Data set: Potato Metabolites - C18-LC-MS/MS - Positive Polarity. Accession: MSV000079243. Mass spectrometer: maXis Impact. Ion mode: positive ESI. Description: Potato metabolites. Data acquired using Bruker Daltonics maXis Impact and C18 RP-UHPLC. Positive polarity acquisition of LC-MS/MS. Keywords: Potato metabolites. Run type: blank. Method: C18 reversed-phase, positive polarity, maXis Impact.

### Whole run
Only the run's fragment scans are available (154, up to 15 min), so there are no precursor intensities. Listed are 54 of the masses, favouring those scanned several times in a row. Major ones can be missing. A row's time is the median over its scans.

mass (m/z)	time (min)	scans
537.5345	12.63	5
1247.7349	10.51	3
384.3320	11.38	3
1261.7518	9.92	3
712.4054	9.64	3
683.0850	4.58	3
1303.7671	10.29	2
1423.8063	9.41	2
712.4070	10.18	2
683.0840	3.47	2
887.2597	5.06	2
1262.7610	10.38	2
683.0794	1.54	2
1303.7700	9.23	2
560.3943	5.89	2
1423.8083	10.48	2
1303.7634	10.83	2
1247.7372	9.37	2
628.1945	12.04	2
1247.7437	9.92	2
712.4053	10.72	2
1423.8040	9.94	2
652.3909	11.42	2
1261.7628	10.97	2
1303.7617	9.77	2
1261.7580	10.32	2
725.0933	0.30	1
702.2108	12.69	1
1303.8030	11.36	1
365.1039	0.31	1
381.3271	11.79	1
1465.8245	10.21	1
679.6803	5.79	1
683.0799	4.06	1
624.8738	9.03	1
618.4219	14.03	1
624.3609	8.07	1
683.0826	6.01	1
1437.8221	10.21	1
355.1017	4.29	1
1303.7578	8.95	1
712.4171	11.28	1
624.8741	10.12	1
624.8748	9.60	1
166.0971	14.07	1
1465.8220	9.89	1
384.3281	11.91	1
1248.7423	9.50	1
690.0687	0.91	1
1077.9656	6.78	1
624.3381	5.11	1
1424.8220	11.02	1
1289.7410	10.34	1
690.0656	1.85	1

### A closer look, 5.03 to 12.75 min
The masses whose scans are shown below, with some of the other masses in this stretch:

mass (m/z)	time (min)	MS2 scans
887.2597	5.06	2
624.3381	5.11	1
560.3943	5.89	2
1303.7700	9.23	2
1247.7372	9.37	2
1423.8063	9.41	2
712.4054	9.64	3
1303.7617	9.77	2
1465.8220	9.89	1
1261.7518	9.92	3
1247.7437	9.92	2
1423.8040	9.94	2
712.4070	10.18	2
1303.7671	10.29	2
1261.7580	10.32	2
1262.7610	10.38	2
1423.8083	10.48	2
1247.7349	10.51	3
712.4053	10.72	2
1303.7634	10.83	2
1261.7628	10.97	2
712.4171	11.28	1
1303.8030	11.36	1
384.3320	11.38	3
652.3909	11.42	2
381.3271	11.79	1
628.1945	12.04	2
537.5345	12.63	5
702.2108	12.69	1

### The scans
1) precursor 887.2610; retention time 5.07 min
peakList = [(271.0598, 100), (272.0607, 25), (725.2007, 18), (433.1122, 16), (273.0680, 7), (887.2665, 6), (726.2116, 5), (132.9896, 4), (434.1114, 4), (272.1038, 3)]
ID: Ion C42H47O21+, likely [M]+ of C42H47O21; structure open. (p = 0.88).
Peak assignments: m/z 271.0598 C15H11O5+; m/z 433.1122 C21H21O10+; m/z 887.2665 precursor
Structure candidates for C42H47O21 [M]+, most likely first: Pelargonidin 3-(4'''-p-coumarylrutinoside)-5-glucoside, CC1OC(OCC2OC(Oc3cc4c(OC5OC(CO)C(O)C(O)C5O)cc(O)cc4[o+]c3-c3ccc(O)cc3)C(O)C(O)C2O)C(O)C(O)C1OC(=O)C=Cc1ccc(O)cc1, p=0.46; other, p=0.54

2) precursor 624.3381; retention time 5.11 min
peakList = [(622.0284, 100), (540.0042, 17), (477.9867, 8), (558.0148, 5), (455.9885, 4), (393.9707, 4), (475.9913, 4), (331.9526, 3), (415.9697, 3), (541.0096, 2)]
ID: Ion formula probably C32H50NO11+. This spectrum alone may not be enough to confirm it. Much of the strong signal is not assigned to this ion.

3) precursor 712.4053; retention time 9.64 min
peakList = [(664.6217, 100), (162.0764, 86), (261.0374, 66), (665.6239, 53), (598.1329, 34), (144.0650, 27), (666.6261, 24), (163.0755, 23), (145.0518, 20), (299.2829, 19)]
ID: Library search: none. No confident formula. By mass alone: 144.0650 C6H10NO3+.

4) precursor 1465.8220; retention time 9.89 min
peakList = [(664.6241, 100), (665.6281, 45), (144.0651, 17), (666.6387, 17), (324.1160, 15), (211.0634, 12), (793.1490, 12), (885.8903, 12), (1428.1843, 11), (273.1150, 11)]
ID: Ion formula probably C72H125N2O26S+. Much of the strong signal is not assigned to this ion.

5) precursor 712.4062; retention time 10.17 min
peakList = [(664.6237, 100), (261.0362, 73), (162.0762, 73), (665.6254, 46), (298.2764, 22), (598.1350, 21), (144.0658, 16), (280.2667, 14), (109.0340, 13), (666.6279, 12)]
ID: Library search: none. No confident formula. By mass alone: 144.0658 C6H10NO3+.

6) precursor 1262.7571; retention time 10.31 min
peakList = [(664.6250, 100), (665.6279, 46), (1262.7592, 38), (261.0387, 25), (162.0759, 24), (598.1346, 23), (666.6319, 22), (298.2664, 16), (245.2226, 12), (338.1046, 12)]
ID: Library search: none. No confident formula.

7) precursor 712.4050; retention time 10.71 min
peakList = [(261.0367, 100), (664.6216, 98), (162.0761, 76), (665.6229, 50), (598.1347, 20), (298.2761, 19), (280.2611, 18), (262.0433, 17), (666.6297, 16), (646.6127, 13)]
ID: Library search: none. No confident formula.

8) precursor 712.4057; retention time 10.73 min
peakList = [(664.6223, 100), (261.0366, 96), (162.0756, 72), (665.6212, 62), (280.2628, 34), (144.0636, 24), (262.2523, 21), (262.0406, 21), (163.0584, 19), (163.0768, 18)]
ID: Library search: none. No confident formula.

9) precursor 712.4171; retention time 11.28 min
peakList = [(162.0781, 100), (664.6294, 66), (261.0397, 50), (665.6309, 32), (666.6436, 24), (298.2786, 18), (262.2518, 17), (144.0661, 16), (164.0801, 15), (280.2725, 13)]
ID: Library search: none. No confident formula. By mass alone: 144.0661 C6H10NO3+.

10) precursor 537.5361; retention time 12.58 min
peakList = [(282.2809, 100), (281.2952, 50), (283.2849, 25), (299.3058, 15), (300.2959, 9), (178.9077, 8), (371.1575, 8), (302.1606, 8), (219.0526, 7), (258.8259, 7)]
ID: Ion C34H69N2O2+, likely [M+H]+ of C34H68N2O2; structure open. (p = 0.80).
Peak assignments: m/z 281.2952 C18H37N2+; m/z 282.2809 C18H36NO+; m/z 299.3058 C18H39N2O+
Structure candidates for C34H68N2O2 [M+H]+, most likely first: N-[2-(hexadecanoylamino)ethyl]hexadecanamide, CCCCCCCCCCCCCCCC(=O)NCCNC(=O)CCCCCCCCCCCCCCC, p=0.35; 2-hexyl-N-[2-(2-hexyldecanoylamino)ethyl]decanamide, CCCCCCCCC(CCCCCC)C(=O)NCCNC(=O)C(CCCCCC)CCCCCCCC, p=0.07; other, p=0.58

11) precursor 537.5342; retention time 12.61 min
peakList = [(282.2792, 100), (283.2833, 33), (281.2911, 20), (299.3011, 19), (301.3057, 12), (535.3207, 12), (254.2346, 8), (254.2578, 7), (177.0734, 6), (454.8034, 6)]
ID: Ion C34H69N2O2+, likely [M+H]+ of C34H68N2O2; structure open. This scan alone may not settle the call. (p = 0.75).
Peak assignments: m/z 282.2792 C18H36NO+
Structure candidates for C34H68N2O2 [M+H]+, most likely first: N-[2-(hexadecanoylamino)ethyl]hexadecanamide, CCCCCCCCCCCCCCCC(=O)NCCNC(=O)CCCCCCCCCCCCCCC, p=0.25; 2-hexyl-N-[2-(2-hexyldecanoylamino)ethyl]decanamide, CCCCCCCCC(CCCCCC)C(=O)NCCNC(=O)C(CCCCCC)CCCCCCCC, p=0.05; other, p=0.70

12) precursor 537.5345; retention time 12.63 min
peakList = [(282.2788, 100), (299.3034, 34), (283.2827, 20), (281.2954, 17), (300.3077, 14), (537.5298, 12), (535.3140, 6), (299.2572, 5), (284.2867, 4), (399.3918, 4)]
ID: [M+H]+ of C34H68N2O2; a weak lead is N-[2-(hexadecanoylamino)ethyl]hexadecanamide, CCCCCCCCCCCCCCCC(=O)NCCNC(=O)CCCCCCCCCCCCCCC or something close to it. (p = 0.64). Likely class: Fatty Acyls.
Peak assignments: m/z 281.2954 C18H37N2+; m/z 282.2788 C18H36NO+; m/z 299.3034 C18H39N2O+; m/z 399.3918 C24H51N2O2+; m/z 537.5298 precursor

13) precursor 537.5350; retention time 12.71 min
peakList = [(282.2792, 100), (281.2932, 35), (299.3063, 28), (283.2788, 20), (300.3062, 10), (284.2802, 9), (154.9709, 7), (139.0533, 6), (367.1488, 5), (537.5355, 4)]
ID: [M+H]+ of C34H68N2O2; a weak lead is N-[2-(hexadecanoylamino)ethyl]hexadecanamide, CCCCCCCCCCCCCCCC(=O)NCCNC(=O)CCCCCCCCCCCCCCC or something close to it. (p = 0.64). Likely class: Fatty Acyls.
Peak assignments: m/z 281.2932 C18H37N2+; m/z 282.2792 C18H36NO+; m/z 299.3063 C18H39N2O+; m/z 537.5355 precursor

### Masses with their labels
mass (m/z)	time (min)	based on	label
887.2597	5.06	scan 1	probably C42H47O21 [M]+
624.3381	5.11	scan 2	tentatively C32H50NO11+ (the spectrum may be mixed)
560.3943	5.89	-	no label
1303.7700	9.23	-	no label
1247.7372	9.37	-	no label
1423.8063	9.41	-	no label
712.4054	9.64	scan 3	no label
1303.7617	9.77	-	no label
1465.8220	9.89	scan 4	tentatively C72H125N2O26S+ (the spectrum may be mixed)
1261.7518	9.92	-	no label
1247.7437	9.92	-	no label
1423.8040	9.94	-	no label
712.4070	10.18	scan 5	no label
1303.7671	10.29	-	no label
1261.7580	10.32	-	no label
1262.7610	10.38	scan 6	no label
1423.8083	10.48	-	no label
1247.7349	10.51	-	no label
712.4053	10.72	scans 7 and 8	no label
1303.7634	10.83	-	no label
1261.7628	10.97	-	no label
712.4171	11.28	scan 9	no label
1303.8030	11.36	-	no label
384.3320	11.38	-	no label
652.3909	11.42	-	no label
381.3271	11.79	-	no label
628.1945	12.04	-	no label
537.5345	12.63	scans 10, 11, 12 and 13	tentatively N-[2-(hexadecanoylamino)ethyl]hexadecanamide or an isomer, C34H68N2O2 [M+H]+, usually a lab contaminant
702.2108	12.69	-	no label